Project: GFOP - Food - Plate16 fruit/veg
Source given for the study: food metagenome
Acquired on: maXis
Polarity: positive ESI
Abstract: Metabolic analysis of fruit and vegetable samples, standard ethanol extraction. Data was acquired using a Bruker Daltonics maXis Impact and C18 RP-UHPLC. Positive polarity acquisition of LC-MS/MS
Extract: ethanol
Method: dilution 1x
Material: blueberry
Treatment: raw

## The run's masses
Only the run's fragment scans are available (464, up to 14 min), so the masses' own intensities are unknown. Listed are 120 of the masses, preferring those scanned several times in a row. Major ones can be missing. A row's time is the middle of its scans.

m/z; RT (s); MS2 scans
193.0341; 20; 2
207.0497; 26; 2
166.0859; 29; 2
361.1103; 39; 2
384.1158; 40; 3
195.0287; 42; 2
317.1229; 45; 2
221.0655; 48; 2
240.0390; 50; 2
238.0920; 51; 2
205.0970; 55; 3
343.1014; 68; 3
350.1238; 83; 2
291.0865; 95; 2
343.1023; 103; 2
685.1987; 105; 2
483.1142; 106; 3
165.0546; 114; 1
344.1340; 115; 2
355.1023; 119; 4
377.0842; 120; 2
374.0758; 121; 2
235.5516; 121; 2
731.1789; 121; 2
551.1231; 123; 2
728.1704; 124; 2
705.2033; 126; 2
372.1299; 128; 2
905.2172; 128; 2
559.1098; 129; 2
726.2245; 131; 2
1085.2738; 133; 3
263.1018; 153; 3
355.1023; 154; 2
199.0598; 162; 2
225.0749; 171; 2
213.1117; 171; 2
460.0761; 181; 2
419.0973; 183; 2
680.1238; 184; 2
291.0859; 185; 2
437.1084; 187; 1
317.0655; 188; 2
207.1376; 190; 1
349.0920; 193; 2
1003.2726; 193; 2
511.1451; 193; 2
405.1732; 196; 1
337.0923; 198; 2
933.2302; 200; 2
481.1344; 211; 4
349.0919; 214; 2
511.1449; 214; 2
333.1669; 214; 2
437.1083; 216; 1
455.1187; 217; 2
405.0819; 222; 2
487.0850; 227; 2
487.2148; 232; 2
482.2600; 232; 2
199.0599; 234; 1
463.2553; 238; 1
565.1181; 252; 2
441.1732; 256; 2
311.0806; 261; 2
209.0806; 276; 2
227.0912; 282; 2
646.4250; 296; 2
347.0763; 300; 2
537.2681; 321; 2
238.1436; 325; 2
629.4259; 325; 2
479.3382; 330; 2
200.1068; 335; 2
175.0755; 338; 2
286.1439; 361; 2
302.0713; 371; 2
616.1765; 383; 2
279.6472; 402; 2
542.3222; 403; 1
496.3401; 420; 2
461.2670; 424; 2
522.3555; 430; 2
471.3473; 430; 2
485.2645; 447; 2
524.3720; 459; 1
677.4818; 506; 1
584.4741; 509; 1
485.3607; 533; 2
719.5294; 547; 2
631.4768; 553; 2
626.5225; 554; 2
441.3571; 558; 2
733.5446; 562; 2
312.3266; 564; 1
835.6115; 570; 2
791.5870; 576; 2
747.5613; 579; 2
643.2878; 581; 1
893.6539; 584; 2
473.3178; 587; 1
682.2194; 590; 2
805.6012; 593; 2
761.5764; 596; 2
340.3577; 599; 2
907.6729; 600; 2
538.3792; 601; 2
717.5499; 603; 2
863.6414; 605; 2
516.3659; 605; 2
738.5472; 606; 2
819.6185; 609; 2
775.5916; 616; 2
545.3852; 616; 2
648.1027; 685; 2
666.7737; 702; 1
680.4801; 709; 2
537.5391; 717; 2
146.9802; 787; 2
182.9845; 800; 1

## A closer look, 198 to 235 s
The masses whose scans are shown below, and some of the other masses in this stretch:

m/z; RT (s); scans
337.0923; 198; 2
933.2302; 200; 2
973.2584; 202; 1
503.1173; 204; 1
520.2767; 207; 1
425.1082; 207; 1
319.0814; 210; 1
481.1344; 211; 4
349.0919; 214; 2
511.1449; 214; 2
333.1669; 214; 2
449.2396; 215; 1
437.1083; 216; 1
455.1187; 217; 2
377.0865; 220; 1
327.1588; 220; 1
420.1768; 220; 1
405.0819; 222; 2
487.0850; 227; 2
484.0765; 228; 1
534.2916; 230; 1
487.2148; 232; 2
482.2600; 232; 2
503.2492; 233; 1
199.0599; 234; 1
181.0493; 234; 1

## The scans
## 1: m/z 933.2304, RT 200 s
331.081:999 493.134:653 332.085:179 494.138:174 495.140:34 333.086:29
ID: Best ion formula, uncertain: C42H45O24+. This ion alone may not settle the call. Estimated probability 0.70.
Peaks:
- 493.134 C23H25O12+
- 331.081 C17H15O7+

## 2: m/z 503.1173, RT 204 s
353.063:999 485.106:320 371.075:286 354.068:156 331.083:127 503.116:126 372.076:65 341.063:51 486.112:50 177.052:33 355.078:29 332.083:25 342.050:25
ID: Best ion formula, uncertain: C22H24NaO12+. Estimated probability 0.66.
Peaks:
- 503.116 precursor
- 485.106 C22H22NaO11+
- 341.063 C16H14NaO7+
- 331.083 C17H15O7+

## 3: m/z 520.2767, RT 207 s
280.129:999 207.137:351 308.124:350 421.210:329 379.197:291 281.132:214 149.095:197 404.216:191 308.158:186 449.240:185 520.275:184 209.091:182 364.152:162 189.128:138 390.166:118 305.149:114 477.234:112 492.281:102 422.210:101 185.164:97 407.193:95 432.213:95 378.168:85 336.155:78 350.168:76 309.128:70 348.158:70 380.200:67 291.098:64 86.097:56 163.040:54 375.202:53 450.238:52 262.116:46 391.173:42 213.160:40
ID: Neutral losses: CO to 492.281. Low-mass fragments fit 86.097 C5H12N+.

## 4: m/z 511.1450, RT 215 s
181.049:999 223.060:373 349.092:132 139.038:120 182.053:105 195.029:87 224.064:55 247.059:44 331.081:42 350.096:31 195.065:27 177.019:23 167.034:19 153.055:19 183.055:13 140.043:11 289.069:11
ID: C23H27O13+; most likely C23H26O13 as [M+H]+. No structure assigned. Estimated probability 0.99.
Possible structures for C23H26O13 [M+H]+ (probability):
- 10% COc1cc(C(=O)C(=Cc2c(O)cc(O)cc2O)OC2OC(CO)C(O)C(O)C2O)cc(OC)c1O
- 90% not listed
Peaks:
- 349.092 C17H17O8+
- 331.081 C17H15O7+
- 247.059 C13H11O5+
- 223.060 C11H11O5+
- 195.029 C9H7O5+
- 181.049 C9H9O4+
- 139.038 C7H7O3+

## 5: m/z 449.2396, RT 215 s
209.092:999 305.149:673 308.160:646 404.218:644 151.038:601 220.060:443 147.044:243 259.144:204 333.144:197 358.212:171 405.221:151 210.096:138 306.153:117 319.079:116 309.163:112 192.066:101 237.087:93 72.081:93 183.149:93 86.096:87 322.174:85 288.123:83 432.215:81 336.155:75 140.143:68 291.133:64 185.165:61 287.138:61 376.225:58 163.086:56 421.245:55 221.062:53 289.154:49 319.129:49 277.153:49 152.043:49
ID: Best ion formula, uncertain: C22H33N4O6+. Estimated probability 0.74.
Possible structures (probability):
- 16% Alternarolide III, C=C1NC(=O)C(CCCc2ccc(O)cc2)NC(=O)C(C(C)C)OC(=O)C(C)NC1=O as [M+NH4]+
- 4% COc1ccc(CC(NC(=O)C2=CC(NC(=O)C(N)C(C)C)C(O)C(O)C2)C(N)=O)cc1 as [M+H]+
- 80% not listed
Peaks:
- 421.245 C21H33N4O5+
- 404.218 C21H30N3O5+
- 358.212 C20H28N3O3+
- 336.155 C16H22N3O5+
- 333.144 C17H21N2O5+
- 322.174 C16H24N3O4+
- 319.129 C16H19N2O5+
- 319.079 C14H13N3O6+•
- 308.160 C15H22N3O4+
- 305.149 C16H21N2O4+
- 291.133 C15H19N2O4+
- 289.154 C16H21N2O3+
- 288.123 C16H18NO4+
- 287.138 C16H19N2O3+
- 277.153 C15H21N2O3+
- 259.144 C15H19N2O2+
- 237.087 C11H13N2O4+
- 220.060 C11H10NO4+
- 209.092 C10H13N2O3+
- 192.066 C10H10NO3+
- 185.165 C10H21N2O+
- 183.149 C10H19N2O+
- 163.086 C9H11N2O+
- 151.038 C8H7O3+
- 147.044 C9H7O2+
- 140.143 C9H18N+
- 86.096 C5H12N+
- 72.081 C4H10N+

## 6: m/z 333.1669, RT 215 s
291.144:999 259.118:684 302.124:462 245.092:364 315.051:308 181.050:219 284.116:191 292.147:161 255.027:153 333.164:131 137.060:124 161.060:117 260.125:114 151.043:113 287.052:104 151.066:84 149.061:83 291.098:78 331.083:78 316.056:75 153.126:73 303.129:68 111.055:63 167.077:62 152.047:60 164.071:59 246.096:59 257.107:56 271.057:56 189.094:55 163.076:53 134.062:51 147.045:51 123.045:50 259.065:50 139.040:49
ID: Best ion formula, uncertain: C15H21N6O3+. Estimated probability 0.71.
Peaks:
- 333.164 precursor
- 302.124 C14H16N5O3+
- 291.144 C14H19N4O3+
- 259.118 C13H15N4O2+
- 245.092 C13H13N2O3+
- 163.076 C10H11O2+
- 161.060 C10H9O2+
- 153.126 C10H17O+
- 137.060 C8H9O2+
- 111.055 C5H7N2O+

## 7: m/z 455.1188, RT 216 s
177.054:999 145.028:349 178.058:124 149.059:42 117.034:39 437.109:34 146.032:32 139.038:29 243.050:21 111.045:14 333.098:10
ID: C20H23O12+; most likely C20H22O12 as [M+H]+. No structure assigned. Estimated probability 0.89.
Peaks:
- 177.054 C10H9O3+
- 149.059 C9H9O2+
- 145.028 C9H5O2+

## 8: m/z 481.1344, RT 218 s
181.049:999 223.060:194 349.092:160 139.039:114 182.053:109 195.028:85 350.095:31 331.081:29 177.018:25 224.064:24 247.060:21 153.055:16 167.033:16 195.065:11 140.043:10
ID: C22H25O12+; most likely C22H24O12 as [M+H]+. No structure assigned. Estimated probability 0.99.
Peaks:
- 349.092 C17H17O8+
- 223.060 C11H11O5+
- 195.028 C9H7O5+
- 181.049 C9H9O4+
- 139.039 C7H7O3+

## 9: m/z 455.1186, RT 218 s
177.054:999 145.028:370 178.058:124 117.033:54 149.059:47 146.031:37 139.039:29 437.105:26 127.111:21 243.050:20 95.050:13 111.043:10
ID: Composition C20H23O12+; not identified further. Estimated probability 0.97.
Peaks:
- 177.054 C10H9O3+
- 149.059 C9H9O2+
- 145.028 C9H5O2+
- 117.033 C8H5O+

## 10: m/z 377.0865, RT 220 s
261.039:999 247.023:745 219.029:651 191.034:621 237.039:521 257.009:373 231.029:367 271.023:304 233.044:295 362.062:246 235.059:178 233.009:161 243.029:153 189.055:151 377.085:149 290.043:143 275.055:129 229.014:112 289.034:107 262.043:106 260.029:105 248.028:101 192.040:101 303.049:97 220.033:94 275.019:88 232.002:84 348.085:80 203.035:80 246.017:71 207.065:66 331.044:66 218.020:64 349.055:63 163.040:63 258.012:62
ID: C18H17O9+; most likely C18H16O9 as [M+H]+. No structure assigned. Estimated probability 0.87.
Peaks:
- 377.085 precursor
- 362.062 C17H14O9+•
- 349.055 C16H13O9+
- 331.044 C16H11O8+
- 303.049 C15H11O7+
- 290.043 C14H10O7+•
- 289.034 C14H9O7+
- 275.055 C14H11O6+
- 275.019 C13H7O7+
- 261.039 C13H9O6+
- 247.023 C12H7O6+
- 243.029 C13H7O5+
- 237.039 C11H9O6+
- 235.059 C12H11O5+
- 233.044 C12H9O5+
- 231.029 C12H7O5+
- 219.029 C11H7O5+
- 207.065 C11H11O4+
- 191.034 C10H7O4+
- 189.055 C11H9O3+
- 163.040 C9H7O3+

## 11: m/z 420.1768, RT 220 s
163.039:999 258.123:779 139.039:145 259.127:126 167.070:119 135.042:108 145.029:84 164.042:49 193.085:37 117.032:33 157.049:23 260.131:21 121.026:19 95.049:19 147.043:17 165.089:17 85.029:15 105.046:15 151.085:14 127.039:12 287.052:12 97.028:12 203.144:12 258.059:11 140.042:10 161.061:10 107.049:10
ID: Neutral losses: C6H10O5 to 258.123. Low-mass fragments fit 139.039 C7H7O3+.

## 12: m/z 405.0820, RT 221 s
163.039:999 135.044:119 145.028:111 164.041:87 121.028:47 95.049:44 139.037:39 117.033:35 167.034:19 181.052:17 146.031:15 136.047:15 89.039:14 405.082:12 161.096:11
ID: Best ion formula, uncertain: C19H17O10+. Estimated probability 0.67.
Possible structures for C19H16O10 [M+H]+ (probability):
- 13% O=C(C=Cc1ccc(O)c(O)c1)OC(C(=O)O)C(O)(C(=O)O)c1ccc(O)cc1 (in silico)
- 87% not listed
Peaks:
- 405.082 precursor
- 163.039 C9H7O3+
- 145.028 C9H5O2+
- 135.044 C8H7O2+
- 121.028 C7H5O2+
- 95.049 C6H7O+

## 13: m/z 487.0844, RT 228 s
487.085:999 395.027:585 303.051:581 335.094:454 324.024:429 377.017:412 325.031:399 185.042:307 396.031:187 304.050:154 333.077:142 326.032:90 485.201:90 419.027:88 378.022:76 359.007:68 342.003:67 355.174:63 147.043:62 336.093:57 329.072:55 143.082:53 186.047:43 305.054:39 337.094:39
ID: Composition C21H20NaO12+; not identified further.

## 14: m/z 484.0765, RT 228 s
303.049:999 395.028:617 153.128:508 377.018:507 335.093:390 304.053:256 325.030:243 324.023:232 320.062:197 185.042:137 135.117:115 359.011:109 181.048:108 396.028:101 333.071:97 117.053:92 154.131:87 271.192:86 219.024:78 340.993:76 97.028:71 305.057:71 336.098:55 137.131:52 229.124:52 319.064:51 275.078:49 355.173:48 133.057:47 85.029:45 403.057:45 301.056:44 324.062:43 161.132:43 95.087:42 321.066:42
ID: Tentative formulas, best first: C13H24N3NaO11PS+, score 0.11. Low-mass fragments fit 153.128 C10H17O+, 135.117 C10H15+.

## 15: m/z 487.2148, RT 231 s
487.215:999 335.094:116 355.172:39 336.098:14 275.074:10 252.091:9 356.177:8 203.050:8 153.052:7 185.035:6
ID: C21H36NaO11+; most likely C21H36O11 as [M+Na]+. No structure assigned. Estimated probability 0.98.
Peaks:
- 487.215 precursor
- 355.172 C16H28NaO7+
- 335.094 C11H20NaO10+
- 275.074 C9H16NaO8+
- 153.052 C6H10NaO3+

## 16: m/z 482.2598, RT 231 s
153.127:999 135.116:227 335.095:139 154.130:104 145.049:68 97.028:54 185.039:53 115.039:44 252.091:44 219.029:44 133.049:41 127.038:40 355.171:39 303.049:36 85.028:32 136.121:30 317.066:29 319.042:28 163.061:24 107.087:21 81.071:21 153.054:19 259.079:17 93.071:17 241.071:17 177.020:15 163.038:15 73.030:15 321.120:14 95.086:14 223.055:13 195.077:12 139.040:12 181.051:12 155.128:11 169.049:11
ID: Appears at about the same time as scan 15, and together they fit one molecule, C21H36O11, as [M+Na]+ there and [M+NH4]+ here. That would make the ion C21H40NO11+.
Peaks:
- 219.029 C11H7O5+
- 153.127 C10H17O+
- 145.049 C6H9O4+
- 135.116 C10H15+
- 133.049 C5H9O4+
- 115.039 C5H7O3+
- 97.028 C5H5O2+

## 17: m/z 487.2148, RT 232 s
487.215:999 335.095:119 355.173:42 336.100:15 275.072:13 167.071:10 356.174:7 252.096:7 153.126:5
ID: C21H36NaO11+; most likely C21H36O11 as [M+Na]+. No structure assigned. Estimated probability 0.98.
Peaks:
- 487.215 precursor
- 355.173 C16H28NaO7+
- 275.072 C9H16NaO8+
- 167.071 C9H11O3+

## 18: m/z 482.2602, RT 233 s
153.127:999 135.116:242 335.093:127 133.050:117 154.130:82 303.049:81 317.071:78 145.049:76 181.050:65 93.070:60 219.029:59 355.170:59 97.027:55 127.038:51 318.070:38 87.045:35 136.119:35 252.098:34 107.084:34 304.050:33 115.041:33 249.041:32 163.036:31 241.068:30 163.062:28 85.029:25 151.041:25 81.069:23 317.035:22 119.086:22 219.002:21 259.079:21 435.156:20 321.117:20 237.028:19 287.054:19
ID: Elutes with scan 15, and together they fit one molecule, C21H36O11, as [M+Na]+ there and [M+NH4]+ here. The ion is then C21H40NO11+.
Possible structures for C21H36O11 [M+NH4]+ (probability):
- 13% C=CC1(C)CCC(C(C)(C)OC2OC(COC3OCC(O)(CO)C3O)C(O)C(O)C2O)O1
- 4% CC1(C)C2CCC(O)(COC3OC(COC4OCC(O)(CO)C4O)C(O)C(O)C3O)C1C2
- 4% CC1(C)OC2(C)CCC1CC2OC1OC(COC2OCC(O)(CO)C2O)C(O)C(O)C1O
- 4% Linalool oxide D 3-[apiosyl-(1->6)-glucoside], C=CC1(C)CCC(OC2OC(COC3OCC(O)(CO)C3O)C(O)C(O)C2O)C(C)(C)O1
- 75% not listed
Peaks:
- 219.029 C11H7O5+
- 181.050 C9H9O4+
- 153.127 C10H17O+
- 145.049 C6H9O4+
- 135.116 C10H15+
- 133.050 C5H9O4+
- 127.038 C6H7O3+
- 93.070 C7H9+

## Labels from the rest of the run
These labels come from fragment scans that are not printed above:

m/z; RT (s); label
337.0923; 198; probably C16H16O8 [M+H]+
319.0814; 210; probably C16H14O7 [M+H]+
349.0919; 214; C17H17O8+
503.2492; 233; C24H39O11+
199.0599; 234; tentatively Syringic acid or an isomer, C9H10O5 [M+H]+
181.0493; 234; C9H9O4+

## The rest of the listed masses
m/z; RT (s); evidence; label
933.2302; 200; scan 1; tentatively C42H45O24+
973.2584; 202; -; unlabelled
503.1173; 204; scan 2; tentatively C22H24NaO12+
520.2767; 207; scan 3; unlabelled
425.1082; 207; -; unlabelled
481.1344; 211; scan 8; probably C22H24O12 [M+H]+
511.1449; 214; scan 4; probably C23H26O13 [M+H]+
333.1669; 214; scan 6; tentatively C15H21N6O3+
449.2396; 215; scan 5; tentatively C22H33N4O6+
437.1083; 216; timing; probably [M+H-H2O]+ of the molecule that gives 455.1187 (C20H22O12)
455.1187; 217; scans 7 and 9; probably C20H22O12 [M+H]+
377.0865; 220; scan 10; probably C18H16O9 [M+H]+
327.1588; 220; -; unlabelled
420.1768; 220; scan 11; unlabelled
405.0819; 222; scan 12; tentatively C19H17O10+
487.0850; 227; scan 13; probably C21H20NaO12+
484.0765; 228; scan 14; unlabelled
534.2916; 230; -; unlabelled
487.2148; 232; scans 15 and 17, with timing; probably [M+Na]+ of the molecule that gives 482.2600 (C21H36O11)
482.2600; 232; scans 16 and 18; probably C21H36O11 [M+NH4]+

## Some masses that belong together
- At 217 s, 2 masses probably come from one molecule, C20H22O12: 455.1187 [M+H]+ and 437.1083 [M+H-H2O]+.
- At 232 s, 2 masses probably come from one molecule, C21H36O11: 482.2600 [M+NH4]+ and 487.2148 [M+Na]+.